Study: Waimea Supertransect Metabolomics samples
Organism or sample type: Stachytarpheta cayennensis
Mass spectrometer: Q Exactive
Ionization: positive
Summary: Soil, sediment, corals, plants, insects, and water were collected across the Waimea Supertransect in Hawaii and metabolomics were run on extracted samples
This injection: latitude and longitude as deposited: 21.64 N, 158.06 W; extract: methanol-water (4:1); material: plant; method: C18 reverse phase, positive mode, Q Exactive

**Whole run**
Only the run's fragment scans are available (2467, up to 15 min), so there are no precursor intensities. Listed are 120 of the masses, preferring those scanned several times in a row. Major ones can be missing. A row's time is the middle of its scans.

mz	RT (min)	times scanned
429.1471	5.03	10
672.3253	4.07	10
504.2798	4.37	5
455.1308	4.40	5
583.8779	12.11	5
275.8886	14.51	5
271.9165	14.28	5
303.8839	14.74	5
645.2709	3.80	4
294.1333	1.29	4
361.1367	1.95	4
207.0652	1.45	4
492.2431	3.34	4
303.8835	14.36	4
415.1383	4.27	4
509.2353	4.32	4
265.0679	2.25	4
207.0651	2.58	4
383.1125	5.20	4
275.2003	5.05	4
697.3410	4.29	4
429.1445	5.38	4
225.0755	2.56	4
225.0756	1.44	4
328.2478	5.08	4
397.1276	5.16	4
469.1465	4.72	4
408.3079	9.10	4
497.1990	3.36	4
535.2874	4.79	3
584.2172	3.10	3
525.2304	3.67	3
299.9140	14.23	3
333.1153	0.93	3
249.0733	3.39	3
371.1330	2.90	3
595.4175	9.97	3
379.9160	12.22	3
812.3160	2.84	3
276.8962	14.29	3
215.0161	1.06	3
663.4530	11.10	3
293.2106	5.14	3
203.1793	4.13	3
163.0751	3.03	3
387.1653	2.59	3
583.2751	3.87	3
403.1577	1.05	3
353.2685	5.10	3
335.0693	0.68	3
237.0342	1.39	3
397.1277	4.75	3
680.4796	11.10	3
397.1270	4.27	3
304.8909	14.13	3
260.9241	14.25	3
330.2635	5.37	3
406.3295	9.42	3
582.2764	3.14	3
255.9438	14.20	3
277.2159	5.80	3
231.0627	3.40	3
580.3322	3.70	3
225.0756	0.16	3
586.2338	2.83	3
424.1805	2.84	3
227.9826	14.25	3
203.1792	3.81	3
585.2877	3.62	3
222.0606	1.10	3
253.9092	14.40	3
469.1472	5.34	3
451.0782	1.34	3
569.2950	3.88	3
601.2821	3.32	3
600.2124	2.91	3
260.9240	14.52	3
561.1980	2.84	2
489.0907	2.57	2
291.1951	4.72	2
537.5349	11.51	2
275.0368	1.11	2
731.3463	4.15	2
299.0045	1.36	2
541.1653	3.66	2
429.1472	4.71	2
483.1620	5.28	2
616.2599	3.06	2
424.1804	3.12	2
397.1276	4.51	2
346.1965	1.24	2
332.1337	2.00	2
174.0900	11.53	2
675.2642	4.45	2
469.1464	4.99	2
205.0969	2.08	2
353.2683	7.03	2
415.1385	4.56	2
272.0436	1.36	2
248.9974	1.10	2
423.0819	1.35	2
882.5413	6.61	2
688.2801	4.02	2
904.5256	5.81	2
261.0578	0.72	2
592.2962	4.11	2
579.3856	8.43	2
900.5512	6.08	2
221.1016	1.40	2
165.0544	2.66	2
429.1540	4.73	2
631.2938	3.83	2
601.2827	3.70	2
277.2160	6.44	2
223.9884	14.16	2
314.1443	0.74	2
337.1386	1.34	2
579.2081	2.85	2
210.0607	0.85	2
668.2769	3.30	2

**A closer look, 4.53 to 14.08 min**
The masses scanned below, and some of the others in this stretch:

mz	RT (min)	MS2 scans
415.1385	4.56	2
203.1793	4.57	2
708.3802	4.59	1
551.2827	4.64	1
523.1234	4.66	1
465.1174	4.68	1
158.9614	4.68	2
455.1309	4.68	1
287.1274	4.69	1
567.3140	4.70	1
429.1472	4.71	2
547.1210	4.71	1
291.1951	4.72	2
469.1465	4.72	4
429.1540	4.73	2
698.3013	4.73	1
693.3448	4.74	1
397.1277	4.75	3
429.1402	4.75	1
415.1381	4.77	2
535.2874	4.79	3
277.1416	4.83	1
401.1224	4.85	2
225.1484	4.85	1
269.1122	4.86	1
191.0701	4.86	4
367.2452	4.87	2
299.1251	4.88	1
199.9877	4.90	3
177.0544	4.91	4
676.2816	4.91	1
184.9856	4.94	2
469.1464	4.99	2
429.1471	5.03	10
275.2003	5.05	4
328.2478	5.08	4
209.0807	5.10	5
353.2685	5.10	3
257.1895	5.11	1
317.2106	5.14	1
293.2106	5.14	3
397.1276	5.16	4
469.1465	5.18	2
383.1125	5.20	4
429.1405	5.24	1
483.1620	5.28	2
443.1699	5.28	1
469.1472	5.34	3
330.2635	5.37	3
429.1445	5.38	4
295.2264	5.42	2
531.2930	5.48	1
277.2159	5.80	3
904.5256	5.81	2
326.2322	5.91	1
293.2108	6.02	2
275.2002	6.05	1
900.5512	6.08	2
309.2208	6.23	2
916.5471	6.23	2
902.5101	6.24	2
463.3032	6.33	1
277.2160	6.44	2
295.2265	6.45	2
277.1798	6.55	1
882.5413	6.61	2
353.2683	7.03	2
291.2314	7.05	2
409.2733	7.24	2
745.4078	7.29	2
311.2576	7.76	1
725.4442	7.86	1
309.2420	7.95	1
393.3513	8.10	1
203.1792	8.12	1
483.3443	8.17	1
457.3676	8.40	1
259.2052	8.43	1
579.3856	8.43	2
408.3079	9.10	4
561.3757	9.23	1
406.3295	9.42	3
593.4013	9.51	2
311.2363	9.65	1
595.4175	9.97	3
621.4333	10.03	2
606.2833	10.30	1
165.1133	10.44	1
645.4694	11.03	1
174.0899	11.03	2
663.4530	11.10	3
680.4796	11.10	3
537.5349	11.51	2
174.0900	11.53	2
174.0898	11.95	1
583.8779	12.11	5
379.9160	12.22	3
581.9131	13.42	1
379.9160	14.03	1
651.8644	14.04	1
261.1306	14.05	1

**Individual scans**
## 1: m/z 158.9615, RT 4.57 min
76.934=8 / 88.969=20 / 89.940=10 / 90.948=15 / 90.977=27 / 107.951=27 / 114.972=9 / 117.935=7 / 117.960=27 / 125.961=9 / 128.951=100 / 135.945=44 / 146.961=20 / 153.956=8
Likely salt cluster ion.

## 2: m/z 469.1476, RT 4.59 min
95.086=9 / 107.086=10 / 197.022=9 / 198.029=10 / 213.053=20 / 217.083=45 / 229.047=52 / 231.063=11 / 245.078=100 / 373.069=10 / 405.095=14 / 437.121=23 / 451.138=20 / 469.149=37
Mass differences fit H2O to 451.138. By mass alone: 95.086 C7H11+.

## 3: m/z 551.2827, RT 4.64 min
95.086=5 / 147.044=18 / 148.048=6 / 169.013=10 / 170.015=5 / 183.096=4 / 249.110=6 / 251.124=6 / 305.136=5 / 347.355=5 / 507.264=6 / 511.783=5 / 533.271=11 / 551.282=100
Tentative composition C27H44NaO10+.
Peak formulas, by exact mass:
- 95.086 C7H11+
- 147.044 C9H7O2+
- 169.013 C7H5O5+
- 249.110 C12H18NaO4+
- 305.136 C15H22NaO5+
- 533.271 C27H42NaO9+ (loss of H2O)
- 551.282 precursor

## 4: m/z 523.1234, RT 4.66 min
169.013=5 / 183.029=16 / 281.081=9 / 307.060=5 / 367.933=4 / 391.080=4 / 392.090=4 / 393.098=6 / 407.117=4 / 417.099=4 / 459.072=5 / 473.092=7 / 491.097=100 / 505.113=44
Mass differences fit H2O to 505.113, CH4O to 491.097. Candidate ion formulas, none certain: C25H25ClN2NaO7+ 0.08.

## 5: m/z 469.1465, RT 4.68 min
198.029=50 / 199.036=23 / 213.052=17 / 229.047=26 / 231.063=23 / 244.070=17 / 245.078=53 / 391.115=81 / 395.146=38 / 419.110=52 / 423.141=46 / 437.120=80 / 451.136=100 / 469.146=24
Tentative composition C23H26NaO9+. This ion alone may not settle the call.
Peak formulas, by exact mass:
- 198.029 C10H7NaO3+•
- 199.036 C10H8NaO3+
- 213.052 C11H10NaO3+
- 229.047 C11H10NaO4+
- 231.063 C11H12NaO4+
- 244.070 C12H13NaO4+•
- 245.078 C12H14NaO4+
- 391.115 C21H20NaO6+ (loss of C2H6O3)
- 395.146 C21H24NaO6+ (loss of C2H2O3)
- 423.141 C22H24NaO7+ (loss of CH2O2)
- 437.120 C22H22NaO8+ (loss of CH4O)
- 451.136 C23H24NaO8+ (loss of H2O)
- 469.146 precursor

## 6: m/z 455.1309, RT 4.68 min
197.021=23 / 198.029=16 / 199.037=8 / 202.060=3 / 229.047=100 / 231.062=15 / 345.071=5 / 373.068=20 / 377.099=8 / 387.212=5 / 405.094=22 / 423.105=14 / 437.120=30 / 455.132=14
Tentative composition C22H24NaO9+.
Peak formulas, by exact mass:
- 197.021 C10H6NaO3+
- 198.029 C10H7NaO3+•
- 199.037 C10H8NaO3+
- 229.047 C11H10NaO4+
- 231.062 C11H12NaO4+
- 377.099 C20H18NaO6+ (loss of C2H6O3)
- 423.105 C21H20NaO8+ (loss of CH4O)
- 437.120 C22H22NaO8+ (loss of H2O)
- 455.132 precursor

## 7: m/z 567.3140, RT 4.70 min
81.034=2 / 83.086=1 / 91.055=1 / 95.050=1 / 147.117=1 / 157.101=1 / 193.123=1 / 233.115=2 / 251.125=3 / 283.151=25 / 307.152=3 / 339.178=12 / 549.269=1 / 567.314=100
C28H48NaO10+; most likely C28H48O10 as [M+Na]+. No structure assigned. A better scan would help confirm this.
Peak formulas, by exact mass:
- 81.034 C5H5O+
- 91.055 C7H7+
- 147.117 C11H15+
- 193.123 C12H17O2+
- 233.115 C12H18NaO3+
- 251.125 C12H20NaO4+
- 283.151 C13H24NaO5+
- 307.152 C15H24NaO5+
- 339.178 C16H28NaO6+
- 567.314 precursor

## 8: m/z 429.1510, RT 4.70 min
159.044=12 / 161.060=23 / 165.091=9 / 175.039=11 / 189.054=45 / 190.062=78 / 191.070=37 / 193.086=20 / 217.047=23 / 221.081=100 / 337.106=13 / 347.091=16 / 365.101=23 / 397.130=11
Candidate ion formulas, none certain: C21H26NaO8+ 0.15.

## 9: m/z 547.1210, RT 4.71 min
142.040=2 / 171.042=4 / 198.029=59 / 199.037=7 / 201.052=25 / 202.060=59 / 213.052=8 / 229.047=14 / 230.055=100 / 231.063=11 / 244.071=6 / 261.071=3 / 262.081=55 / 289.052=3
Candidate ion formulas, none certain: C27H24NaO11+ 0.44.

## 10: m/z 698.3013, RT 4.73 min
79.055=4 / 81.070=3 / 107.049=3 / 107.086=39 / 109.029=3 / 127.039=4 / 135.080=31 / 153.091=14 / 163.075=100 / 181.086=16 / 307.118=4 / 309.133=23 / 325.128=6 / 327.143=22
Tentative composition C33H48NO15+.
Peak formulas, by exact mass:
- 79.055 C6H7+
- 107.086 C8H11+
- 135.080 C9H11O+
- 153.091 C9H13O2+
- 163.075 C10H11O2+
- 181.086 C10H13O3+
- 309.133 C16H21O6+
- 325.128 C16H21O7+
- 327.143 C16H23O7+

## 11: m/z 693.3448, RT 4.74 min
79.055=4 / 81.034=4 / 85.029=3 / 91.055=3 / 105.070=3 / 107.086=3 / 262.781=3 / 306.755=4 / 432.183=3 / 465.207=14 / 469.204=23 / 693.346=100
Tentative composition C34H54NaO13+.
Peak formulas, by exact mass:
- 79.055 C6H7+
- 81.034 C5H5O+
- 85.029 C4H5O2+
- 91.055 C7H7+
- 105.070 C8H9+
- 107.086 C8H11+
- 469.204 C21H34NaO10+
- 693.346 precursor

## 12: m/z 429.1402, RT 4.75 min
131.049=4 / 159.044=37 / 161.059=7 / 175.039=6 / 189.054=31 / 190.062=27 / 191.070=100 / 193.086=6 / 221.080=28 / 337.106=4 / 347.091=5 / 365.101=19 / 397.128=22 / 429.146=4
Candidate ion formulas, none certain: C20H21N4O7+ 0.51. Top candidate: [M+H]+ of C20H20N4O7. Under C20H21N4O7+: assigned ions: 221.080 C12H13O4+, 193.086 C11H13O3+, 191.070 C11H11O3+, 190.062 C9H8N3O2+, 189.054 C11H9O3+, 175.039 C10H7O3+, 161.059 C10H9O2+, 159.044 C10H7O2+.

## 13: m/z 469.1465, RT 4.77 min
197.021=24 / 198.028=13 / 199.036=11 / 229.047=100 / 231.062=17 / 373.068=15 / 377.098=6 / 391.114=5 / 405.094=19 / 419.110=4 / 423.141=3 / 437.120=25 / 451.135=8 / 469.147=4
Tentative composition C23H26NaO9+. May be an in-source fragment.
Peak formulas, by exact mass:
- 197.021 C10H6NaO3+
- 198.028 C10H7NaO3+•
- 199.036 C10H8NaO3+
- 229.047 C11H10NaO4+
- 231.062 C11H12NaO4+
- 391.114 C21H20NaO6+ (loss of C2H6O3)
- 437.120 C22H22NaO8+ (loss of CH4O)
- 451.135 C23H24NaO8+ (loss of H2O)
- 469.147 precursor

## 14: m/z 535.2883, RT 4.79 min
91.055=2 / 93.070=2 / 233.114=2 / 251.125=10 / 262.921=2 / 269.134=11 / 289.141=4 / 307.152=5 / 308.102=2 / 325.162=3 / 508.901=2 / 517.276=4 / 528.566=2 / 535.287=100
Tentative composition C27H44NaO9+. A better scan would help confirm this.
Peak formulas, by exact mass:
- 91.055 C7H7+
- 93.070 C7H9+
- 233.114 C12H18NaO3+
- 251.125 C12H20NaO4+
- 289.141 C15H22NaO4+
- 307.152 C15H24NaO5+
- 325.162 C15H26NaO6+
- 517.276 C27H42NaO8+ (loss of H2O)
- 535.287 precursor

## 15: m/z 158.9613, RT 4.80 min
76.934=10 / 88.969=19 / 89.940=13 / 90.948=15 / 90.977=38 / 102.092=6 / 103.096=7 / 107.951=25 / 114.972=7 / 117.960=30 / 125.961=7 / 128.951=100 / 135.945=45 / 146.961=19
Likely salt cluster ion.

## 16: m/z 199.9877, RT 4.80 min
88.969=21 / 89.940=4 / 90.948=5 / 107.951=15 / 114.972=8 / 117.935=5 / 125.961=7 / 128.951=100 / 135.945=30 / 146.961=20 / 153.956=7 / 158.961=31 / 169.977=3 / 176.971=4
Likely inorganic or metal-containing ion.

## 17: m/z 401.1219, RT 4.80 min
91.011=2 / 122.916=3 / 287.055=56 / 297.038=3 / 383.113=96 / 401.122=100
Tentative composition C21H21O8+.
Peak formulas, by exact mass:
- 287.055 C15H11O6+
- 383.113 C21H19O7+ (loss of H2O)
- 401.122 precursor

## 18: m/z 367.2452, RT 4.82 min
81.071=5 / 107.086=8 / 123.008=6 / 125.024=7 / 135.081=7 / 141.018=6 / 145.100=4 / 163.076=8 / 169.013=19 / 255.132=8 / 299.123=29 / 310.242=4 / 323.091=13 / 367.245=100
By mass alone: 135.081 C9H11O+, 125.024 C6H5O3+, 107.086 C8H11+.

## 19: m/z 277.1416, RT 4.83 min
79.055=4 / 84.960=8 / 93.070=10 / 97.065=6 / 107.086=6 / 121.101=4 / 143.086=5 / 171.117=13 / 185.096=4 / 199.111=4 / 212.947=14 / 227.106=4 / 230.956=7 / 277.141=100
C14H22NaO4+; most likely C14H22O4 as [M+Na]+. No structure assigned. This ion alone may not settle the call.
Peak formulas, by exact mass:
- 79.055 C6H7+
- 93.070 C7H9+
- 97.065 C6H9O+
- 107.086 C8H11+
- 121.101 C9H13+
- 143.086 C11H11+
- 171.117 C13H15+
- 185.096 C13H13O+
- 199.111 C14H15O+
- 277.141 precursor

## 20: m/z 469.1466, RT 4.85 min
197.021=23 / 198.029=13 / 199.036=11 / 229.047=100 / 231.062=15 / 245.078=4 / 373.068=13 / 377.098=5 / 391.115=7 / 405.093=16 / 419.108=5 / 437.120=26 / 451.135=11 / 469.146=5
Tentative composition C23H26NaO9+. May be an in-source fragment.
Peak formulas, by exact mass:
- 197.021 C10H6NaO3+
- 198.029 C10H7NaO3+•
- 199.036 C10H8NaO3+
- 229.047 C11H10NaO4+
- 231.062 C11H12NaO4+
- 245.078 C12H14NaO4+
- 391.115 C21H20NaO6+ (loss of C2H6O3)
- 437.120 C22H22NaO8+ (loss of CH4O)
- 451.135 C23H24NaO8+ (loss of H2O)
- 469.146 precursor

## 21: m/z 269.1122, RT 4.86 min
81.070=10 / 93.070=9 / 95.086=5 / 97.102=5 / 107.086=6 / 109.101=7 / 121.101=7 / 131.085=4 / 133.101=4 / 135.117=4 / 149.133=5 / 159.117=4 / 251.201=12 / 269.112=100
By mass alone: 131.085 C10H11+, 109.101 C8H13+, 107.086 C8H11+, 97.102 C7H13+, 95.086 C7H11+, 93.070 C7H9+, 81.070 C6H9+.

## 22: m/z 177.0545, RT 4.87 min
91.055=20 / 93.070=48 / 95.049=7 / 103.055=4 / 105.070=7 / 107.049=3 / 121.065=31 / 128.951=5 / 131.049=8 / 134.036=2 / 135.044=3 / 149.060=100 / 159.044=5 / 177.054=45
Ion formula C10H9O3+; adduct and structure open. Class: Benzofurans.
Peak formulas, by exact mass:
- 91.055 C7H7+ (loss of C3H2O3)
- 93.070 C7H9+ (loss of C3O3)
- 95.049 C6H7O+ (loss of C4H2O2)
- 105.070 C8H9+ (loss of C2O3)
- 121.065 C8H9O+ (loss of C2O2)
- 131.049 C9H7O+ (loss of CH2O2)
- 149.060 C9H9O2+ (loss of CO)
- 159.044 C10H7O2+ (loss of H2O)
- 177.054 precursor

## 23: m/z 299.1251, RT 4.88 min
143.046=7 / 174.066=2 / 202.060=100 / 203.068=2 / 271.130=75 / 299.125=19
Mass differences fit CO to 271.130. Candidate ion formulas, none certain: C11H24O7P+ 0.52; C16H20NaO4+ 0.33. Top candidate: [M+H]+ of C11H23O7P. Under C11H24O7P+: fragments: 271.130 C10H24O6P+, 143.046 C3H12O4P+.

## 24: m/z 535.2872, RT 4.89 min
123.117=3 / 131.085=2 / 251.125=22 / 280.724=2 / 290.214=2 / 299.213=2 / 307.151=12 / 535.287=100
Ion formula C27H44NaO9+; adduct and structure open.
Peak formulas, by exact mass:
- 123.117 C9H15+
- 131.085 C10H11+
- 251.125 C12H20NaO4+
- 307.151 C15H24NaO5+
- 535.287 precursor

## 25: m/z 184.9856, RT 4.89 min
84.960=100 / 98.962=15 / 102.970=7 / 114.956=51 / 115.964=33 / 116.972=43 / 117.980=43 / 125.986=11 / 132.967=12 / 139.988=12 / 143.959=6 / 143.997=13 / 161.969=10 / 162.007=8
Likely inorganic or metal-containing ion.

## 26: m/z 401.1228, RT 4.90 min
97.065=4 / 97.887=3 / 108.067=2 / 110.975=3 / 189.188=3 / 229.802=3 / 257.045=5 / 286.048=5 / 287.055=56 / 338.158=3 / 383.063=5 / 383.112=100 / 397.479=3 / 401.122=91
C21H21O8+; most likely C21H20O8 as [M+H]+. No structure assigned.
Peak formulas, by exact mass:
- 97.065 C6H9O+
- 257.045 C14H9O5+
- 287.055 C15H11O6+
- 383.112 C21H19O7+ (loss of H2O)
- 401.122 precursor

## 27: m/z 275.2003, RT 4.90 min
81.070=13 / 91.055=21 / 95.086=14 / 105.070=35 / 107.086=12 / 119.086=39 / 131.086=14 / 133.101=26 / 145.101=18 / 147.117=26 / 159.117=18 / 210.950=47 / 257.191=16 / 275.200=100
Ion formula C18H27O2+; adduct and structure open. Class: Fatty Acyls.
Peak formulas, by exact mass:
- 81.070 C6H9+
- 91.055 C7H7+
- 95.086 C7H11+
- 105.070 C8H9+
- 107.086 C8H11+
- 119.086 C9H11+
- 131.086 C10H11+
- 133.101 C10H13+
- 145.101 C11H13+
- 147.117 C11H15+
- 159.117 C12H15+
- 275.200 precursor

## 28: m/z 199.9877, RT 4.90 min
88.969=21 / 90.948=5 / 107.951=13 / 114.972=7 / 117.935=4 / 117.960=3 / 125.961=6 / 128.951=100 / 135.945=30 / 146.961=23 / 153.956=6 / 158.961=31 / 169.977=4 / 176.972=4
Likely inorganic or metal-containing ion.

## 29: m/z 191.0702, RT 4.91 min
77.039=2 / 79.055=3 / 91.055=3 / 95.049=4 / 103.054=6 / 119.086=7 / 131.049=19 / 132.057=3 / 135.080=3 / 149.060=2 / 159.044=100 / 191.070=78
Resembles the [M+H-H2O]+ spectrum of Sinapyl alcohol (COc1cc(C=CCO)cc(OC)c1O, m/z 193.0859); the precursor differs by -H2. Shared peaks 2, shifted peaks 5. Ion formula C11H11O3+. Treat the relationship as a lead only.
Peak formulas, by exact mass:
- 77.039 C6H5+
- 79.055 C6H7+
- 91.055 C7H7+
- 95.049 C6H7O+ (loss of C5H4O2)
- 103.054 C8H7+ (loss of C3H4O3)
- 119.086 C9H11+ (loss of C2O3)
- 131.049 C9H7O+ (loss of C2H4O2)
- 135.080 C9H11O+ (loss of C2O2)
- 149.060 C9H9O2+ (loss of C2H2O)
- 159.044 C10H7O2+ (loss of CH4O)
- 191.070 precursor

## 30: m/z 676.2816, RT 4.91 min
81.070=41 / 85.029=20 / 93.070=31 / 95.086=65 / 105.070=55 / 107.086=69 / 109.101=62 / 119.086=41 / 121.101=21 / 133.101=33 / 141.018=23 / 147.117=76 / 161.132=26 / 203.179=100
C30H46NO16+; most likely C30H42O16 as [M+NH4]+. No structure assigned.
Peak formulas, by exact mass:
- 81.070 C6H9+
- 85.029 C4H5O2+
- 93.070 C7H9+
- 95.086 C7H11+
- 105.070 C8H9+
- 107.086 C8H11+
- 109.101 C8H13+
- 119.086 C9H11+
- 121.101 C9H13+
- 133.101 C10H13+
- 141.018 C6H5O4+
- 147.117 C11H15+
- 161.132 C12H17+
- 203.179 C15H23+

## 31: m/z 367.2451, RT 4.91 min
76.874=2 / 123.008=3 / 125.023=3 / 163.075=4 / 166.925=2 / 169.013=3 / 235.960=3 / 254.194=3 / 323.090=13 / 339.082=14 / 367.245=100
Ion formula C19H36NaO5+; adduct and structure open. This ion alone may not settle the call.

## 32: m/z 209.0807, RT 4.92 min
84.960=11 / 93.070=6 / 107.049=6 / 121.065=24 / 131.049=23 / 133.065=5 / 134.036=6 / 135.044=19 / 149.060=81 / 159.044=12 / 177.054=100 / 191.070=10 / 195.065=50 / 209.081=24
Ion formula C11H13O4+; adduct and structure open.
Peak formulas, by exact mass:
- 93.070 C7H9+
- 107.049 C7H7O+
- 121.065 C8H9O+ (loss of C3H4O3)
- 131.049 C9H7O+ (loss of C2H6O3)
- 133.065 C9H9O+ (loss of C2H4O3)
- 135.044 C8H7O2+ (loss of C3H6O2)
- 149.060 C9H9O2+ (loss of C2H4O2)
- 159.044 C10H7O2+
- 177.054 C10H9O3+ (loss of CH4O)
- 191.070 C11H11O3+ (loss of H2O)
- 195.065 C10H11O4+ (loss of CH2)
- 209.081 precursor

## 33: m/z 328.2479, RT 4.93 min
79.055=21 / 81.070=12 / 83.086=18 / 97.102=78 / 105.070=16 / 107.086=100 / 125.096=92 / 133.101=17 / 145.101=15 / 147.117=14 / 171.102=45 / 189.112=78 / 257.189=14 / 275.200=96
Ion formula C18H34NO4+; adduct and structure open.
Peak formulas, by exact mass:
- 79.055 C6H7+
- 81.070 C6H9+
- 83.086 C6H11+
- 97.102 C7H13+
- 105.070 C8H9+
- 107.086 C8H11+
- 125.096 C8H13O+
- 133.101 C10H13+
- 145.101 C11H13+
- 147.117 C11H15+
- 171.102 C9H15O3+
- 189.112 C9H17O4+
- 257.189 C18H25O+
- 275.200 C18H27O2+ (loss of 2 H2O + NH3)

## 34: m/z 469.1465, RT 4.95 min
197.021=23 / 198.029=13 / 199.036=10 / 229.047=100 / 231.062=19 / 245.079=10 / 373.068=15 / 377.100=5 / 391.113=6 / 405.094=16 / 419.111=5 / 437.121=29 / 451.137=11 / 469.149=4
Tentative composition C23H26NaO9+. May be an in-source fragment.
Peak formulas, by exact mass:
- 197.021 C10H6NaO3+
- 198.029 C10H7NaO3+•
- 199.036 C10H8NaO3+
- 229.047 C11H10NaO4+
- 231.062 C11H12NaO4+
- 245.079 C12H14NaO4+
- 377.100 C20H18NaO6+ (loss of C3H8O3)
- 437.121 C22H22NaO8+ (loss of CH4O)
- 451.137 C23H24NaO8+ (loss of H2O)
- 469.149 precursor

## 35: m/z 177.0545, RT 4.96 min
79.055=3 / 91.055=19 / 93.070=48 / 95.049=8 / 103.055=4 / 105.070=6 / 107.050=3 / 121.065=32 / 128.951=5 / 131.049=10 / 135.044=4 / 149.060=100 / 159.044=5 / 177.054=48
Ion formula C10H9O3+; adduct and structure open. Class: Benzofurans.
Peak formulas, by exact mass:
- 91.055 C7H7+ (loss of C3H2O3)
- 93.070 C7H9+ (loss of C3O3)
- 95.049 C6H7O+ (loss of C4H2O2)
- 105.070 C8H9+ (loss of C2O3)
- 121.065 C8H9O+ (loss of C2O2)
- 131.049 C9H7O+ (loss of CH2O2)
- 149.060 C9H9O2+ (loss of CO)
- 159.044 C10H7O2+ (loss of H2O)
- 177.054 precursor

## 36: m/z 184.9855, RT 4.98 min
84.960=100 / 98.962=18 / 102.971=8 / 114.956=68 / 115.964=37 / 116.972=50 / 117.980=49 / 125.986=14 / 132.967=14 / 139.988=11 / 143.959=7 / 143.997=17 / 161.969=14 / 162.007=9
Likely inorganic or metal-containing ion.

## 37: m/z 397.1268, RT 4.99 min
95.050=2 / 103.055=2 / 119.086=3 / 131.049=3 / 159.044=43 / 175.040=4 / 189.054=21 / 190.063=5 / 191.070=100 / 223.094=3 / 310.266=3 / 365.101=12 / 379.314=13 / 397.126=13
Ion formula C22H21O7+; adduct and structure open.
Peak formulas, by exact mass:
- 159.044 C10H7O2+
- 175.040 C10H7O3+
- 189.054 C11H9O3+
- 191.070 C11H11O3+
- 397.126 precursor

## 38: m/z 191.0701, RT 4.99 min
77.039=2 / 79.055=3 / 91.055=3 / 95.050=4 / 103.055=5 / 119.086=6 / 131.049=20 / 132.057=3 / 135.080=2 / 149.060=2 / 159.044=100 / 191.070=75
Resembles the [M+H-H2O]+ spectrum of Sinapyl alcohol (COc1cc(C=CCO)cc(OC)c1O, m/z 193.0859); the precursor differs by -H2. 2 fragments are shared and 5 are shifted. That gives C11H11O3+. The formula is firmer than the structure.
Peak formulas, by exact mass:
- 77.039 C6H5+
- 79.055 C6H7+
- 91.055 C7H7+
- 95.050 C6H7O+ (loss of C5H4O2)
- 103.055 C8H7+ (loss of C3H4O3)
- 119.086 C9H11+ (loss of C2O3)
- 131.049 C9H7O+ (loss of C2H4O2)
- 135.080 C9H11O+ (loss of C2O2)
- 149.060 C9H9O2+ (loss of C2H2O)
- 159.044 C10H7O2+ (loss of CH4O)
- 191.070 precursor

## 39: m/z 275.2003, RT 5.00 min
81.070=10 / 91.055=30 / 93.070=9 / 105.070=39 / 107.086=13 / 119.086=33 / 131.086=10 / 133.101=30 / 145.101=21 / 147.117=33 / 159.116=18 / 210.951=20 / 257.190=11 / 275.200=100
Ion formula C18H27O2+; adduct and structure open. Class: Fatty Acyls.
Peak formulas, by exact mass:
- 81.070 C6H9+
- 91.055 C7H7+
- 93.070 C7H9+
- 105.070 C8H9+
- 107.086 C8H11+
- 119.086 C9H11+
- 131.086 C10H11+
- 133.101 C10H13+
- 145.101 C11H13+
- 147.117 C11H15+
- 159.116 C12H15+
- 257.190 C18H25O+ (loss of H2O)
- 275.200 precursor

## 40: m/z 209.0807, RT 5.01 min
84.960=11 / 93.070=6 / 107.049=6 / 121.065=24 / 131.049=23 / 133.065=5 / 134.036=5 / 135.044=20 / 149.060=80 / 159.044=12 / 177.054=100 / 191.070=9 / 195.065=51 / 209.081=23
Ion formula C11H13O4+; adduct and structure open.
Peak formulas, by exact mass:
- 93.070 C7H9+
- 107.049 C7H7O+
- 121.065 C8H9O+ (loss of C3H4O3)
- 131.049 C9H7O+ (loss of C2H6O3)
- 133.065 C9H9O+ (loss of C2H4O3)
- 135.044 C8H7O2+ (loss of C3H6O2)
- 149.060 C9H9O2+ (loss of C2H4O2)
- 159.044 C10H7O2+
- 177.054 C10H9O3+ (loss of CH4O)
- 191.070 C11H11O3+ (loss of H2O)
- 195.065 C10H11O4+ (loss of CH2)
- 209.081 precursor

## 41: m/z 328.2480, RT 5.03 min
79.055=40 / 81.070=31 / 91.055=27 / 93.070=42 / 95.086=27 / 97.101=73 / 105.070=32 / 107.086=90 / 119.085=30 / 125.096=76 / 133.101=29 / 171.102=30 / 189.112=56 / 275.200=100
C18H34NO4+; most likely C18H30O4 as [M+NH4]+. No structure assigned.
Peak formulas, by exact mass:
- 79.055 C6H7+
- 81.070 C6H9+
- 91.055 C7H7+
- 93.070 C7H9+
- 95.086 C7H11+
- 97.101 C7H13+
- 105.070 C8H9+
- 107.086 C8H11+
- 119.085 C9H11+
- 125.096 C8H13O+
- 133.101 C10H13+
- 171.102 C9H15O3+
- 189.112 C9H17O4+
- 275.200 C18H27O2+ (loss of 2 H2O + NH3)

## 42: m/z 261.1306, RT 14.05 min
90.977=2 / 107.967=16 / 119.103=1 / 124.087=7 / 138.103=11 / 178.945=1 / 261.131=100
By mass alone: 138.103 C7H12N3+, 124.087 C6H10N3+.

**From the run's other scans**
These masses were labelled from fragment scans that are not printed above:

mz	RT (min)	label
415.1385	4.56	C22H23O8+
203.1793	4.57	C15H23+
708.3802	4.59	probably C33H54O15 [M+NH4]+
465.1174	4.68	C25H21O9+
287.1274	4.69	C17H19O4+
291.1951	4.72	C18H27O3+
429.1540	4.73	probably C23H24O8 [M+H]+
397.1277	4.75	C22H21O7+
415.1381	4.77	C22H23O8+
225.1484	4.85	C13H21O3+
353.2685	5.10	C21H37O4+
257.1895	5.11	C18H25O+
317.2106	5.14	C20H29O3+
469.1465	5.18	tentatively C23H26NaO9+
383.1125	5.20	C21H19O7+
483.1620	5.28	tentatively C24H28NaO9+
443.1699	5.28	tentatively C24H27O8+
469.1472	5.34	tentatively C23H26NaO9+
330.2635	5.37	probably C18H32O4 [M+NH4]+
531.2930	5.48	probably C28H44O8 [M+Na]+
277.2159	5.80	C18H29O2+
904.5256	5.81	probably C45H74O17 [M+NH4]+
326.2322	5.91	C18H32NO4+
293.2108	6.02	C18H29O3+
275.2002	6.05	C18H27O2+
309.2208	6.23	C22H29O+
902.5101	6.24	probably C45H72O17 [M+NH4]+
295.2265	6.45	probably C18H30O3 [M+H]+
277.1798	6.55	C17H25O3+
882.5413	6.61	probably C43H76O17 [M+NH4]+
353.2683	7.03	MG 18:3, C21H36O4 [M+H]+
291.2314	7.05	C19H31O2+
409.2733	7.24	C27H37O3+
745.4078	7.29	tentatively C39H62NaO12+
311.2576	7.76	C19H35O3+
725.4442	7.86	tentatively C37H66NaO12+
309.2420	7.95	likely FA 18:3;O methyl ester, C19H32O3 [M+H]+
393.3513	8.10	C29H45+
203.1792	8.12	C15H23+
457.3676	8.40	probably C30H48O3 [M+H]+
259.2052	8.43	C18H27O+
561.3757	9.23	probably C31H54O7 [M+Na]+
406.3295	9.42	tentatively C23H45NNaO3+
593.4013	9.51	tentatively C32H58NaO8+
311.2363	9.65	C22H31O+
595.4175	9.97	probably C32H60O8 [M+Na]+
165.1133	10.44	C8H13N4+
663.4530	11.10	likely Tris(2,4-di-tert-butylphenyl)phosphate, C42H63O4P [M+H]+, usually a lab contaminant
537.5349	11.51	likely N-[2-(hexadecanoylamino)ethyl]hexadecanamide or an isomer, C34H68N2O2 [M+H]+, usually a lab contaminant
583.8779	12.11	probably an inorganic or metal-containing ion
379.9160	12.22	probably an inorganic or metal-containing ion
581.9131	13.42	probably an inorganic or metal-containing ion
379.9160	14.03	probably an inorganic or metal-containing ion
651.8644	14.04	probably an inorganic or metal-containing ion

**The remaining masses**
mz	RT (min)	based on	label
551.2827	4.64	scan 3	tentatively C27H44NaO10+
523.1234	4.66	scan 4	unlabelled
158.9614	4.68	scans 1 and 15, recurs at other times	probably a salt cluster ion (perhaps background, or a peak's tail)
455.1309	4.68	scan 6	tentatively C22H24NaO9+
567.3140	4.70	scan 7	probably C28H48O10 [M+Na]+
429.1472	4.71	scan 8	unlabelled
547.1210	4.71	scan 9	unlabelled
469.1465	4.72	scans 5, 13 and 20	tentatively C23H26NaO9+
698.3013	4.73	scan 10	tentatively C33H48NO15+
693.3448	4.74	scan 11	tentatively C34H54NaO13+
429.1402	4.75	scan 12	unlabelled
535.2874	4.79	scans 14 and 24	tentatively C27H44NaO9+
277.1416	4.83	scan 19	probably C14H22O4 [M+Na]+
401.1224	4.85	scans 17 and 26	probably C21H20O8 [M+H]+
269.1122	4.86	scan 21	unlabelled
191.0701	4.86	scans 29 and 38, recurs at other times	C11H11O3+ (perhaps background, or a peak's tail)
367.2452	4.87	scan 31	probably C19H36NaO5+
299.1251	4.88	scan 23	unlabelled
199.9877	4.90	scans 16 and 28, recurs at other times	probably an inorganic or metal-containing ion (perhaps background, or a peak's tail)
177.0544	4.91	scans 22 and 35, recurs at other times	C10H9O3+ (perhaps background, or a peak's tail)
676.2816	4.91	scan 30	probably C30H42O16 [M+NH4]+
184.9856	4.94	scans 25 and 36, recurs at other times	probably an inorganic or metal-containing ion (perhaps background, or a peak's tail)
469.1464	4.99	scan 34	tentatively C23H26NaO9+
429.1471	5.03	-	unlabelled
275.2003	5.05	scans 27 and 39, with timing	probably [M+H-2H2O]+ of the molecule that gives 328.2478 (C18H30O4)
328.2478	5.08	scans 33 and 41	probably C18H30O4 [M+NH4]+
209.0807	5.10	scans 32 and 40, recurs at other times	C11H13O4+ (perhaps background, or a peak's tail)
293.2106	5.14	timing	probably [M+H-H2O]+ of the molecule that gives 328.2478 (C18H30O4)
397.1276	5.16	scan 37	C22H21O7+
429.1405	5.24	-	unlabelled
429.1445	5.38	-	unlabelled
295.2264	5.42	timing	probably [M+H-H2O]+ of the molecule that gives 330.2635 (C18H32O4)
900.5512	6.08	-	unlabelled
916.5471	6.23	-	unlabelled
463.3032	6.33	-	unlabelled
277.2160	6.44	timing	probably [M+H-H2O]+ of the molecule that gives 295.2265 (C18H30O3)
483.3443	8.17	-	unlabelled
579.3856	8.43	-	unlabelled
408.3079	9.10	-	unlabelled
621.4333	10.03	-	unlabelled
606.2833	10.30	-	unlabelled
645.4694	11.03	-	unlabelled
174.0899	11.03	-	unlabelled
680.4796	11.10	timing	probably [M+NH4]+ of the molecule that gives 663.4530 (likely Tris(2,4-di-tert-butylphenyl)phosphate), usually a lab contaminant
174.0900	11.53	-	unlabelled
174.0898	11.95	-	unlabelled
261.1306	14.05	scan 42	unlabelled

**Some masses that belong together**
- At 5.08 min, 3 masses probably come from one molecule, C18H30O4: 328.2478 [M+NH4]+, 293.2106 [M+H-H2O]+ and 275.2003 [M+H-2H2O]+.
- At 5.37 min, 2 masses probably come from one molecule, C18H32O4: 330.2635 [M+NH4]+ and 295.2264 [M+H-H2O]+.
- At 6.45 min, 2 masses probably come from one molecule, C18H30O3: 295.2265 [M+H]+ and 277.2160 [M+H-H2O]+.
- At 11.10 min, 2 masses probably come from one molecule, likely Tris(2,4-di-tert-butylphenyl)phosphate (C42H63O4P), usually a lab contaminant: 663.4530 [M+H]+ and 680.4796 [M+NH4]+.